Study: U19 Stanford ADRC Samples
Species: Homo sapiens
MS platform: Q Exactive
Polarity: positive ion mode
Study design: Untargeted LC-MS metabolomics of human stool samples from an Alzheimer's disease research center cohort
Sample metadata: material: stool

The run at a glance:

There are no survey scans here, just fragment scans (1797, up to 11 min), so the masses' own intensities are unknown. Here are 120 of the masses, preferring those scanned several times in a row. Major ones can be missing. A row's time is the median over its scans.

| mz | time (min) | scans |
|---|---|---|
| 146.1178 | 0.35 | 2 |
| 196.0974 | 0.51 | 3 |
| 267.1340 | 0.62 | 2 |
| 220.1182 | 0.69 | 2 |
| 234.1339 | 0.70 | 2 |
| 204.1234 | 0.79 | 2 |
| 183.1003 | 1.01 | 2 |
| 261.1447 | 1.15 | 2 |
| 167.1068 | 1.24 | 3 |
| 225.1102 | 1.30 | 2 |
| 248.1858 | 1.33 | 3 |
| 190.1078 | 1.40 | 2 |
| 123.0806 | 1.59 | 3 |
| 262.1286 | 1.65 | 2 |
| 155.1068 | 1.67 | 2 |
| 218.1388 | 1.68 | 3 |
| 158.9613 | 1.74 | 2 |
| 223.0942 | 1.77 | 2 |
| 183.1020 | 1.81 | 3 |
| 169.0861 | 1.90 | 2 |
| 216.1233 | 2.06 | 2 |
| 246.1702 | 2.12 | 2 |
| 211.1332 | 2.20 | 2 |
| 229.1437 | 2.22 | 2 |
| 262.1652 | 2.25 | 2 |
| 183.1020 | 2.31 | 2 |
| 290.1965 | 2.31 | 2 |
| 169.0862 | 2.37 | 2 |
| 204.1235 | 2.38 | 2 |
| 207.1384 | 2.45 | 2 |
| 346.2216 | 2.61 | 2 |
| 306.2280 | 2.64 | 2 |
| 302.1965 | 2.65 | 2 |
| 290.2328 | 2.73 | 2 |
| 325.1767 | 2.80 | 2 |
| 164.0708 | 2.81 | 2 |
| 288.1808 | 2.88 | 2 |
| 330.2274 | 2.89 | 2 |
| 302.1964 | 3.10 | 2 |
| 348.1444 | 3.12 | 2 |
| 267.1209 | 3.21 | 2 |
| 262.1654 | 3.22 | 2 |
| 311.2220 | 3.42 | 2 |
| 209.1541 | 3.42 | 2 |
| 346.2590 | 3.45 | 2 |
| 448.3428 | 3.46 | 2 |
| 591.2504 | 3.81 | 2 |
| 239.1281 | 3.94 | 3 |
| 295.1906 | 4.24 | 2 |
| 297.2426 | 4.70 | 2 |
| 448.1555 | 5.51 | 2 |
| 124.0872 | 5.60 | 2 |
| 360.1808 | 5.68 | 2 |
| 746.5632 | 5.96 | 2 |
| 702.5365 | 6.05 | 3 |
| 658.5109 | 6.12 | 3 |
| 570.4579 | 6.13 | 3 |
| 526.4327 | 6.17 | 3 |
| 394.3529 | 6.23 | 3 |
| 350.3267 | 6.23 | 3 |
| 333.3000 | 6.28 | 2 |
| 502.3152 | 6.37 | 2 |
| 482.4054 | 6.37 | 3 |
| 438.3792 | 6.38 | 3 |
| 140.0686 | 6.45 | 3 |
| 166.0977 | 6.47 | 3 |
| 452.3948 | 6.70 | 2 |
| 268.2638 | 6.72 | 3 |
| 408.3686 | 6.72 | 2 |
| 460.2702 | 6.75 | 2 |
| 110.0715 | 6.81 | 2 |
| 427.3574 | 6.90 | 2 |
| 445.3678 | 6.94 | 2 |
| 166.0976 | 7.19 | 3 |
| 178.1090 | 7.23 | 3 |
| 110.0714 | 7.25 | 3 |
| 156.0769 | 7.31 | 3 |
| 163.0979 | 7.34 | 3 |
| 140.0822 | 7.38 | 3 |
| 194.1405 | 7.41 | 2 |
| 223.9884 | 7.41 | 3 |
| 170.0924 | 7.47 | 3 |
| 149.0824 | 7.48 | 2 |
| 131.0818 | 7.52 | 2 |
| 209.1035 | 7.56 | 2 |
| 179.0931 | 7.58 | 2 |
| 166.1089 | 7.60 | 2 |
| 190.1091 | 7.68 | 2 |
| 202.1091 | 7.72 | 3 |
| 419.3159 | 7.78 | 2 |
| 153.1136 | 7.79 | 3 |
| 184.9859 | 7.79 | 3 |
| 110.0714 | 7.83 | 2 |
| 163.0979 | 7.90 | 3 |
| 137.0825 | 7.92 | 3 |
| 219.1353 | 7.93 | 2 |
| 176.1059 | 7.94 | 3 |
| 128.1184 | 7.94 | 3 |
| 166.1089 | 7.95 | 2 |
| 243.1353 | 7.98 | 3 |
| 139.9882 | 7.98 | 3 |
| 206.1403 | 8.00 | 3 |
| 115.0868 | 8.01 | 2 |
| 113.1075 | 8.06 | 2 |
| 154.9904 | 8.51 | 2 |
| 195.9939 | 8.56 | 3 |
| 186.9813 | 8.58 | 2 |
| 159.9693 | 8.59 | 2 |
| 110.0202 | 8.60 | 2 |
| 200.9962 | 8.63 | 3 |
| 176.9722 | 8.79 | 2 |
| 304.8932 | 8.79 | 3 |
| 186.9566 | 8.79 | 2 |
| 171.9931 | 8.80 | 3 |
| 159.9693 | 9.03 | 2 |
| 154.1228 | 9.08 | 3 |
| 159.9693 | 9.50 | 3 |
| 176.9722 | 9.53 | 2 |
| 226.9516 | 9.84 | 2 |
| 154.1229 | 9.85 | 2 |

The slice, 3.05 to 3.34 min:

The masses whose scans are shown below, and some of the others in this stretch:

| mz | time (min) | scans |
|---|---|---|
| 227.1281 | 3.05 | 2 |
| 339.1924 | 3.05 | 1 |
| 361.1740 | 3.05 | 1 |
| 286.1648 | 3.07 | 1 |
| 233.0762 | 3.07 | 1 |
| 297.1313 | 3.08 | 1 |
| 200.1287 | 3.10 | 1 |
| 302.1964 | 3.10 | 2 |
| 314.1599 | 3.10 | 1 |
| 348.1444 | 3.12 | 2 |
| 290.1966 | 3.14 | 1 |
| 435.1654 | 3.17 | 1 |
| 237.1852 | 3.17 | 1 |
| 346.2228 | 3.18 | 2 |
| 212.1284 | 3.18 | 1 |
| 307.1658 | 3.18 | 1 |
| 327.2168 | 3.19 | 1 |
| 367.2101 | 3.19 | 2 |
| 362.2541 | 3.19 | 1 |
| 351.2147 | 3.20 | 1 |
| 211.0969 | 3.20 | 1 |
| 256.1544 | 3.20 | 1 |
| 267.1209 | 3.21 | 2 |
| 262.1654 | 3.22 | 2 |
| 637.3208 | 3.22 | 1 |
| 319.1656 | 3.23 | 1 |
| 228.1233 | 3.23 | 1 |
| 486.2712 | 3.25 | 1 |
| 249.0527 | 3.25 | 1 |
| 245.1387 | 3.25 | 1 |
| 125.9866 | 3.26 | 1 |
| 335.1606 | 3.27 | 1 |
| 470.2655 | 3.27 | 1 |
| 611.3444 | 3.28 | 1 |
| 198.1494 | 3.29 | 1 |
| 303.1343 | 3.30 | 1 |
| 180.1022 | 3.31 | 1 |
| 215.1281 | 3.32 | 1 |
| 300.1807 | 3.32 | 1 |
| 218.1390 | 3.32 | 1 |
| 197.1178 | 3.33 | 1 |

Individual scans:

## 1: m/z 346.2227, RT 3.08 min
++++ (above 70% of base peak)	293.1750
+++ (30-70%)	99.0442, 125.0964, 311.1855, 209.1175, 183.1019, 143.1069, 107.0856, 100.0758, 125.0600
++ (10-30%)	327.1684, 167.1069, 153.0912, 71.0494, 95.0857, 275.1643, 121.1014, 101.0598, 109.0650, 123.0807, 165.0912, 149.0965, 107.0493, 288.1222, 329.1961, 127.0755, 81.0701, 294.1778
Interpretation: Ion formula C17H32NO6+; adduct and structure open. (p = 1.00).
Assigned peaks: 71.0494 C4H7O+; 81.0701 C6H9+; 95.0857 C7H11+; 99.0442 C5H7O2+; 101.0598 C5H9O2+; 107.0493 C7H7O+; 107.0856 C8H11+; 109.0650 C7H9O+; 121.1014 C9H13+; 123.0807 C8H11O+; 125.0600 C7H9O2+; 125.0964 C8H13O+; 127.0755 C7H11O2+; 143.1069 C8H15O2+; 149.0965 C10H13O+; 153.0912 C9H13O2+; 165.0912 C10H13O2+; 167.1069 C10H15O2+; 183.1019 C10H15O3+; 275.1643 C17H23O3+; 293.1750 C17H25O4+; 311.1855 C17H27O5+; 329.1961 C17H29O6+

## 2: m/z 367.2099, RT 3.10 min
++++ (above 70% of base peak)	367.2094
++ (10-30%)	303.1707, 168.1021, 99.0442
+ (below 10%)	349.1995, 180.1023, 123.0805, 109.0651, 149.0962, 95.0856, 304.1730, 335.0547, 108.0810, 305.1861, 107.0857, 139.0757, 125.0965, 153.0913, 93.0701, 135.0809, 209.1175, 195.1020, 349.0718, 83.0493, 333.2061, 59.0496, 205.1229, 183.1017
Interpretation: Ion formula probably C18H32NaO6+. A better scan would help confirm this. (p = 0.87).
Assigned peaks: 59.0496 C3H7O+; 83.0493 C5H7O+; 93.0701 C7H9+; 95.0856 C7H11+; 99.0442 C5H7O2+; 107.0857 C8H11+; 109.0651 C7H9O+; 123.0805 C8H11O+; 125.0965 C8H13O+; 135.0809 C9H11O+; 139.0757 C8H11O2+; 149.0962 C10H13O+; 153.0913 C9H13O2+; 183.1017 C10H15O3+; 195.1020 C11H15O3+; 209.1175 C12H17O3+; 349.1995 C18H30NaO5+; 367.2094 C18H32NaO6+ (precursor)

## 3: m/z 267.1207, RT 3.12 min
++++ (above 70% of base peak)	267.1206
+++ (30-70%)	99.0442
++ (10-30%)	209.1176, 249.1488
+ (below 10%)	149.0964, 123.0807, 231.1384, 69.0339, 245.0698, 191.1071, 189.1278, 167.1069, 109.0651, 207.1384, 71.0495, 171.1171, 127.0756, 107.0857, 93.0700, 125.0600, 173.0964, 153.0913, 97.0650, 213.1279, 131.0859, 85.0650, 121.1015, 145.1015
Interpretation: Ion C12H20NaO5+, likely [M+Na]+ of C12H20O5; structure open. (p = 0.85).
Assigned peaks: 69.0339 C4H5O+; 71.0495 C4H7O+; 85.0650 C5H9O+; 93.0700 C7H9+; 97.0650 C6H9O+; 99.0442 C5H7O2+; 107.0857 C8H11+; 109.0651 C7H9O+; 121.1015 C9H13+; 123.0807 C8H11O+; 125.0600 C7H9O2+; 127.0756 C7H11O2+; 131.0859 C10H11+; 145.1015 C11H13+; 149.0964 C10H13O+; 153.0913 C9H13O2+; 167.1069 C10H15O2+; 173.0964 C12H13O+; 191.1071 C12H15O2+; 209.1176 C12H17O3+; 267.1206 C12H20NaO5+ (precursor)

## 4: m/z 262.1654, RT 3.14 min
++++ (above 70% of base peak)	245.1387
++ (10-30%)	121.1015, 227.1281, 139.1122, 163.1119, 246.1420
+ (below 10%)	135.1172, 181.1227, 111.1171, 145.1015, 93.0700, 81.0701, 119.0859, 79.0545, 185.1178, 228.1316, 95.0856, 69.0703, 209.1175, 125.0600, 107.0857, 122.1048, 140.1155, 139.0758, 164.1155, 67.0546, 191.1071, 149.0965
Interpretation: Comes out with scan 3, and together they fit one molecule, C12H20O5, as [M+Na]+ there and [M+NH4]+ here. That would make the ion C12H24NO5+.
Assigned peaks: 111.1171 C8H15+; 121.1015 C9H13+; 135.1172 C10H15+; 139.1122 C9H15O+; 145.1015 C11H13+; 163.1119 C11H15O+; 181.1227 C11H17O2+; 227.1281 C12H19O4+; 245.1387 C12H21O5+

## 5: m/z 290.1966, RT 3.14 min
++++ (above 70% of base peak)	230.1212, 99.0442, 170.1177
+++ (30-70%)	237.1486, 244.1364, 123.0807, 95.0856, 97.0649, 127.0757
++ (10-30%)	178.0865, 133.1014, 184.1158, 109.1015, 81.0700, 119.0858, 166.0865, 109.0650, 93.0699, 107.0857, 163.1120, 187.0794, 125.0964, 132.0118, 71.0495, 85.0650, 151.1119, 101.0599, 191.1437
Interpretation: Ion formula C14H28NO5+; adduct and structure open. (p = 0.96).
Assigned peaks: 71.0495 C4H7O+; 81.0700 C6H9+; 85.0650 C5H9O+; 93.0699 C7H9+; 95.0856 C7H11+; 97.0649 C6H9O+; 99.0442 C5H7O2+; 101.0599 C5H9O2+; 107.0857 C8H11+; 109.0650 C7H9O+; 109.1015 C8H13+; 119.0858 C9H11+; 123.0807 C8H11O+; 125.0964 C8H13O+; 127.0757 C7H11O2+; 133.1014 C10H13+; 151.1119 C10H15O+; 163.1120 C11H15O+; 170.1177 C9H16NO2+; 191.1437 C13H19O+; 237.1486 C14H21O3+

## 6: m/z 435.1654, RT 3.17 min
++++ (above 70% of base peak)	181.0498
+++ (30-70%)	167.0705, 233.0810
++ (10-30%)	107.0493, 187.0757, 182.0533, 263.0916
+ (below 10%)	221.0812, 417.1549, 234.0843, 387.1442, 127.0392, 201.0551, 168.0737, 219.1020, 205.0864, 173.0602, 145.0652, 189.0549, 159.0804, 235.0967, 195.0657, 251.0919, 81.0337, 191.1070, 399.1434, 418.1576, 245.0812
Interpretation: Ion C22H27O9+, likely [M+H]+ of C22H26O9; structure open. (p = 0.98). Class: Furanoid lignans.
Assigned peaks: 107.0493 C7H7O+; 127.0392 C6H7O3+; 145.0652 C10H9O+; 167.0705 C9H11O3+; 173.0602 C11H9O2+; 181.0498 C9H9O4+; 187.0757 C12H11O2+; 201.0551 C12H9O3+; 205.0864 C12H13O3+; 219.1020 C13H15O3+; 221.0812 C12H13O4+; 233.0810 C13H13O4+; 263.0916 C14H15O5+; 387.1442 C21H23O7+; 417.1549 C22H25O8+
Possible structures for C22H26O9 [M+H]+ (probability): Ciwujiatone, COc1cc(C(=O)C2COC(c3cc(OC)c(O)c(OC)c3)C2CO)cc(OC)c1O: 0.45; COc1cc(C2OCC3C2COC3(O)c2cc(OC)c(O)c(OC)c2)cc(OC)c1O (in silico): 0.03; not listed: 0.52

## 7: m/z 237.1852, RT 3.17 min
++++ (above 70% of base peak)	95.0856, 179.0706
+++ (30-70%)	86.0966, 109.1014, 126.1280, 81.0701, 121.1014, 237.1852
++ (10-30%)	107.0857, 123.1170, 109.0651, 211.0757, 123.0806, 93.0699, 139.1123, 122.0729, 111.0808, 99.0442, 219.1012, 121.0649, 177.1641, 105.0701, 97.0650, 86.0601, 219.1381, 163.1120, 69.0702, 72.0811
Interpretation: Mass differences fit C2H4O2 to 177.1641. By mass alone: 163.1120 C11H15O+, 139.1123 C9H15O+, 123.1170 C9H15+, 123.0806 C8H11O+, 121.1014 C9H13+, 121.0649 C8H9O+, 111.0808 C7H11O+, 109.1014 C8H13+, 109.0651 C7H9O+, 107.0857 C8H11+, 105.0701 C8H9+, 99.0442 C5H7O2+, 97.0650 C6H9O+, 95.0856 C7H11+, 93.0699 C7H9+, 86.0966 C5H12N+, 81.0701 C6H9+, 72.0811 C4H10N+, 69.0702 C5H9+. Often a marker: 86.0966 (leucine or isoleucine immonium); isomers are possible.

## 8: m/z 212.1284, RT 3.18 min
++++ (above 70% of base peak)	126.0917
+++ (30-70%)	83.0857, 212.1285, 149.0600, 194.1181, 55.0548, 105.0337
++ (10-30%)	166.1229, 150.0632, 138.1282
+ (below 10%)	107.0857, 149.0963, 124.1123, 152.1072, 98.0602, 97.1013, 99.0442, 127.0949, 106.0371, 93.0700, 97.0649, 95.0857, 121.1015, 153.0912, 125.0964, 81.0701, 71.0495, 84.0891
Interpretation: Ion formula C11H18NO3+; adduct and structure open. (p = 0.99).
Assigned peaks: 55.0548 C4H7+; 71.0495 C4H7O+; 81.0701 C6H9+; 83.0857 C6H11+; 93.0700 C7H9+; 95.0857 C7H11+; 97.0649 C6H9O+; 97.1013 C7H13+; 98.0602 C5H8NO+; 99.0442 C5H7O2+; 105.0337 C7H5O+; 107.0857 C8H11+; 121.1015 C9H13+; 124.1123 C8H14N+; 125.0964 C8H13O+; 126.0917 C7H12NO+; 138.1282 C9H16N+; 149.0600 C9H9O2+; 149.0963 C10H13O+; 152.1072 C9H14NO+; 153.0912 C9H13O2+; 166.1229 C10H16NO+; 194.1181 C11H16NO2+; 212.1285 C11H18NO3+ (precursor)

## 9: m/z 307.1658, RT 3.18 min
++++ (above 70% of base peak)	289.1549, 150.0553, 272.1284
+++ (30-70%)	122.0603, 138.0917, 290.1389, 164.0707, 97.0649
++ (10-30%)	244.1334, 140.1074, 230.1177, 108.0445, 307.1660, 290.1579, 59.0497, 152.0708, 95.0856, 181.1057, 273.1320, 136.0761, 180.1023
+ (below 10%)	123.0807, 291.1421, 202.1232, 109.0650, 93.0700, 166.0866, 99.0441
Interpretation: Ion formula C16H23N2O4+; adduct and structure open. (p = 0.98).
Assigned peaks: 59.0497 C3H7O+; 93.0700 C7H9+; 95.0856 C7H11+; 97.0649 C6H9O+; 99.0441 C5H7O2+; 108.0445 C6H6NO+; 109.0650 C7H9O+; 122.0603 C7H8NO+; 123.0807 C8H11O+; 136.0761 C8H10NO+; 138.0917 C8H12NO+; 140.1074 C8H14NO+; 150.0553 C8H8NO2+; 152.0708 C8H10NO2+; 164.0707 C9H10NO2+; 166.0866 C9H12NO2+; 180.1023 C10H14NO2+; 202.1232 C13H16NO+; 230.1177 C14H16NO2+; 244.1334 C15H18NO2+; 272.1284 C16H18NO3+; 289.1549 C16H21N2O3+; 290.1389 C16H20NO4+; 307.1660 C16H23N2O4+ (precursor)

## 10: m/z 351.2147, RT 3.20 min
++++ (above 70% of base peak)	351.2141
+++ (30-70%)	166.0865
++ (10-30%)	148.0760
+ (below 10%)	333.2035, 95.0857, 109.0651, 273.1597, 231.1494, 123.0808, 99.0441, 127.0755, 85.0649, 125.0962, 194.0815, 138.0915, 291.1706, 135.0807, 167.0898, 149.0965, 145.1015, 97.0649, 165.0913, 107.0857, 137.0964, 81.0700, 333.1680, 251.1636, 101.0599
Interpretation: Ion formula probably C18H32NaO5+.

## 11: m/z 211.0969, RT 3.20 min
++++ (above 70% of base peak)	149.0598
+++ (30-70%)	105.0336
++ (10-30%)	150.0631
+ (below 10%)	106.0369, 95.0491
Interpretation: [M+H]+ of C11H14O4; a weak lead is 2-(2-Hydroxyethoxy)ethyl benzoate, O=C(OCCOCCO)c1ccccc1 or something close to it. (p = 0.52). Class: Benzene and substituted derivatives.
Assigned peaks: 105.0336 C7H5O+; 149.0598 C9H9O2+
Possible structures for C11H14O4 [M+H]+ (probability): 2-(2-Hydroxyethoxy)ethyl benzoate, O=C(OCCOCCO)c1ccccc1: 0.44; not listed: 0.56

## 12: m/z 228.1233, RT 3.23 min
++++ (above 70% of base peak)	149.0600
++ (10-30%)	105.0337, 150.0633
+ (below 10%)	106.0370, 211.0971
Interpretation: [M+NH4]+ of C11H14O4, probably 2-(2-Hydroxyethoxy)ethyl benzoate, O=C(OCCOCCO)c1ccccc1. (p = 0.82). Class: Benzene and substituted derivatives.
Assigned peaks: 105.0337 C7H5O+ benzoyl; 149.0600 C9H9O2+
Possible structures for C11H14O4 [M+NH4]+ (probability): 2-(2-Hydroxyethoxy)ethyl benzoate, O=C(OCCOCCO)c1ccccc1: 0.82; not listed: 0.18

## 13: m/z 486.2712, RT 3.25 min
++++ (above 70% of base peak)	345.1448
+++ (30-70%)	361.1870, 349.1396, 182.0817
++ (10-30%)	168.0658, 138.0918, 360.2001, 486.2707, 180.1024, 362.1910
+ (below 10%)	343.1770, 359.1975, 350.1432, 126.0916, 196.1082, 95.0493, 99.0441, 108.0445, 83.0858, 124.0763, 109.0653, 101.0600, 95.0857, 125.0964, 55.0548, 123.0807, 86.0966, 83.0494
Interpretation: By mass alone: 168.0658 C8H10NO3+, 138.0918 C8H12NO+, 126.0916 C7H12NO+, 124.0763 C7H10NO+, 109.0653 C7H9O+, 108.0445 C6H6NO+, 101.0600 C5H9O2+, 99.0441 C5H7O2+, 95.0493 C6H7O+, 83.0858 C6H11+.

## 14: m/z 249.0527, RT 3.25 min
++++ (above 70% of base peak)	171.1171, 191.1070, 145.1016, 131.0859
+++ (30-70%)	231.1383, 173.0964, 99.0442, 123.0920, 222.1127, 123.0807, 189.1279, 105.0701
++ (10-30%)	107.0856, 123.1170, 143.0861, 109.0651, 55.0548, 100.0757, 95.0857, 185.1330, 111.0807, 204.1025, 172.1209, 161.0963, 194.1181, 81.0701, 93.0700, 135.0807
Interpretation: Appears at about the same time as scan 12, and together they fit one molecule, C11H14O4, as [M+NH4]+ there and [M+K]+ here. The ion is then C11H14KO4+.

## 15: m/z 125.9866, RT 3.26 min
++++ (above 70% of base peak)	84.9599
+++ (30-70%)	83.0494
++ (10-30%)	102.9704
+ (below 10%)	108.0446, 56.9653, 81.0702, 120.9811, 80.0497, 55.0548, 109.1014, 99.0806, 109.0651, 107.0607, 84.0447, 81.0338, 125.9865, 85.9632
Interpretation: Likely calcium adduct ion: CaC3H4NO2+. (p = 0.65)

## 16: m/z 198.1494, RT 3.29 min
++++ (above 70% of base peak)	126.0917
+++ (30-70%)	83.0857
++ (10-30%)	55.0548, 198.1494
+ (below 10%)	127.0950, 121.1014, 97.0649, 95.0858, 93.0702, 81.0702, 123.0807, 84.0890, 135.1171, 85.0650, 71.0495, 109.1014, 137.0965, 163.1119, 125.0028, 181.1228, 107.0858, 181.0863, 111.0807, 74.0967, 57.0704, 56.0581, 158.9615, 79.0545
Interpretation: Ion formula probably C11H20NO2+. (p = 0.66).
Assigned peaks: 55.0548 C4H7+; 83.0857 C6H11+; 126.0917 C7H12NO+; 198.1494 C11H20NO2+ (precursor)

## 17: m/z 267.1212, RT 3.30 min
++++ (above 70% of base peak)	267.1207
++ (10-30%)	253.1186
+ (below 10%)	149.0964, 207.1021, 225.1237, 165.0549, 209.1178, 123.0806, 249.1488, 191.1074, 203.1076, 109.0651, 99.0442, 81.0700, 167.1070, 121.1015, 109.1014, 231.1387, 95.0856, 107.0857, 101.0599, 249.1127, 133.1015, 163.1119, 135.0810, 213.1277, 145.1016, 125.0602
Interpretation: Ion C12H20NaO5+, likely [M+Na]+ of C12H20O5; structure open. A better scan would help confirm this. (p = 0.76).
Assigned peaks: 81.0700 C6H9+; 95.0856 C7H11+; 99.0442 C5H7O2+; 101.0599 C5H9O2+; 107.0857 C8H11+; 109.0651 C7H9O+; 109.1014 C8H13+; 121.1015 C9H13+; 123.0806 C8H11O+; 125.0602 C7H9O2+; 133.1015 C10H13+; 135.0810 C9H11O+; 145.1016 C11H13+; 149.0964 C10H13O+; 163.1119 C11H15O+; 165.0549 C9H9O3+; 167.1070 C10H15O2+; 191.1074 C12H15O2+; 207.1021 C12H15O3+; 209.1178 C12H17O3+; 267.1207 C12H20NaO5+ (precursor)

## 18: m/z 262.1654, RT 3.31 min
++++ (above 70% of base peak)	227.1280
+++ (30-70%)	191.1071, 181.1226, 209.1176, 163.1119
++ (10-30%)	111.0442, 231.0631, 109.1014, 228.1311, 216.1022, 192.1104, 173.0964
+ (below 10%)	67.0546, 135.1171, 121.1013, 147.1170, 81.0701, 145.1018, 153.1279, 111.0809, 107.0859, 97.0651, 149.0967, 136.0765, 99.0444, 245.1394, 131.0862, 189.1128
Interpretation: Appears at about the same time as scan 3, and the two masses fit one molecule, C12H20O5, as [M+Na]+ there and [M+NH4]+ here. The ion is then C12H24NO5+.
Assigned peaks: 67.0546 C5H7+; 81.0701 C6H9+; 97.0651 C6H9O+; 99.0444 C5H7O2+; 107.0859 C8H11+; 109.1014 C8H13+; 111.0442 C6H7O2+; 111.0809 C7H11O+; 121.1013 C9H13+; 131.0862 C10H11+; 135.1171 C10H15+; 145.1018 C11H13+; 147.1170 C11H15+; 149.0967 C10H13O+; 153.1279 C10H17O+; 163.1119 C11H15O+; 173.0964 C12H13O+; 181.1226 C11H17O2+; 189.1128 C9H17O4+; 191.1071 C12H15O2+; 209.1176 C12H17O3+; 227.1280 C12H19O4+; 245.1394 C12H21O5+

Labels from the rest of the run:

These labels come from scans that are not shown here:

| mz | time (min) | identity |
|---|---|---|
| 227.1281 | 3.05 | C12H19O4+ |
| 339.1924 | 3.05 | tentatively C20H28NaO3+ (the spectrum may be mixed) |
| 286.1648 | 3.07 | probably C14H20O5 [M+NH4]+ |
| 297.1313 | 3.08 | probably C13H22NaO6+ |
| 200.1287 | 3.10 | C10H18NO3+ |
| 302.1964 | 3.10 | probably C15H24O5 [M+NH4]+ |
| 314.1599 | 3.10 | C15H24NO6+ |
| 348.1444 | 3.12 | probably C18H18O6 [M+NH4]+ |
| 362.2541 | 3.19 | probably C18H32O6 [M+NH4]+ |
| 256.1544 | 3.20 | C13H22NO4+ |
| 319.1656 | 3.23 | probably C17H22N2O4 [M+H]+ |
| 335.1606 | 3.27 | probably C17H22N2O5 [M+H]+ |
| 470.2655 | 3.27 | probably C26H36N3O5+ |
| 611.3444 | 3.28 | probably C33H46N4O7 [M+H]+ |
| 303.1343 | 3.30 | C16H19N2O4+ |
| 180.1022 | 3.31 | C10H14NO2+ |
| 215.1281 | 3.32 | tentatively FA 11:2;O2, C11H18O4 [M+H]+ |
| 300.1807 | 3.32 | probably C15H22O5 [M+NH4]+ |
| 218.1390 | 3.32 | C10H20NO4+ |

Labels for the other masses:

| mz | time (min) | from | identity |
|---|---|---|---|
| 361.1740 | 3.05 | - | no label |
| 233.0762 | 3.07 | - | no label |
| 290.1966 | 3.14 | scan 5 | C14H28NO5+ |
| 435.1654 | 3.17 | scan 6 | probably C22H26O9 [M+H]+ |
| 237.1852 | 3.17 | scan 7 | no label |
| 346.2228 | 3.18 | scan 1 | C17H32NO6+ |
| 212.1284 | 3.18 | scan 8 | C11H18NO3+ |
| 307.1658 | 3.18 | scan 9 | C16H23N2O4+ |
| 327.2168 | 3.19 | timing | probably [M+H-H2O]+ of the molecule that gives 362.2541 (C18H32O6) |
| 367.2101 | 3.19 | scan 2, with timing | probably [M+Na]+ of the molecule that gives 362.2541 (C18H32O6) |
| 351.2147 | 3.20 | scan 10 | tentatively C18H32NaO5+ |
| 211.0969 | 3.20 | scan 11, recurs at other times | tentatively 2-(2-Hydroxyethoxy)ethyl benzoate or an isomer, C11H14O4 [M+H]+, usually a lab contaminant (perhaps background, or a peak's tail) |
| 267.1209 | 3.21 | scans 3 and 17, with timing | probably [M+Na]+ of the molecule that gives 262.1654 (C12H20O5) |
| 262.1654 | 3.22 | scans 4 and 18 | probably C12H20O5 [M+NH4]+ |
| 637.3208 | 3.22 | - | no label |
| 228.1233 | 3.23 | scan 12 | likely 2-(2-Hydroxyethoxy)ethyl benzoate, C11H14O4 [M+NH4]+, usually a lab contaminant |
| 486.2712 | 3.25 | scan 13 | no label |
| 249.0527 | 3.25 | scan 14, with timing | probably [M+K]+ of the molecule that gives 228.1233 (likely 2-(2-Hydroxyethoxy)ethyl benzoate), usually a lab contaminant |
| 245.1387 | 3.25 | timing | probably [M+H]+ of the molecule that gives 262.1654 (C12H20O5) |
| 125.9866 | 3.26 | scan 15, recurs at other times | probably a calcium adduct ion (perhaps background, or a peak's tail) |
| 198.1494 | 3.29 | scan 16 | tentatively C11H20NO2+ |
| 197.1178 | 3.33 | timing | probably [M+H-H2O]+ of the molecule that gives 215.1281 (tentatively FA 11:2;O2) |

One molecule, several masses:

- At 3.19 min, 3 masses probably come from one molecule, C18H32O6: 362.2541 [M+NH4]+, 367.2101 [M+Na]+ and 327.2168 [M+H-H2O]+.
- At 3.22 min, 3 masses probably come from one molecule, C12H20O5: 262.1654 [M+NH4]+, 245.1387 [M+H]+ and 267.1209 [M+Na]+.
- At 3.23 min, 2 masses probably come from one molecule, likely 2-(2-Hydroxyethoxy)ethyl benzoate (C11H14O4), usually a lab contaminant: 228.1233 [M+NH4]+ and 249.0527 [M+K]+.
- At 3.32 min, 2 masses probably come from one molecule, tentatively FA 11:2;O2 (C11H18O4): 215.1281 [M+H]+ and 197.1178 [M+H-H2O]+.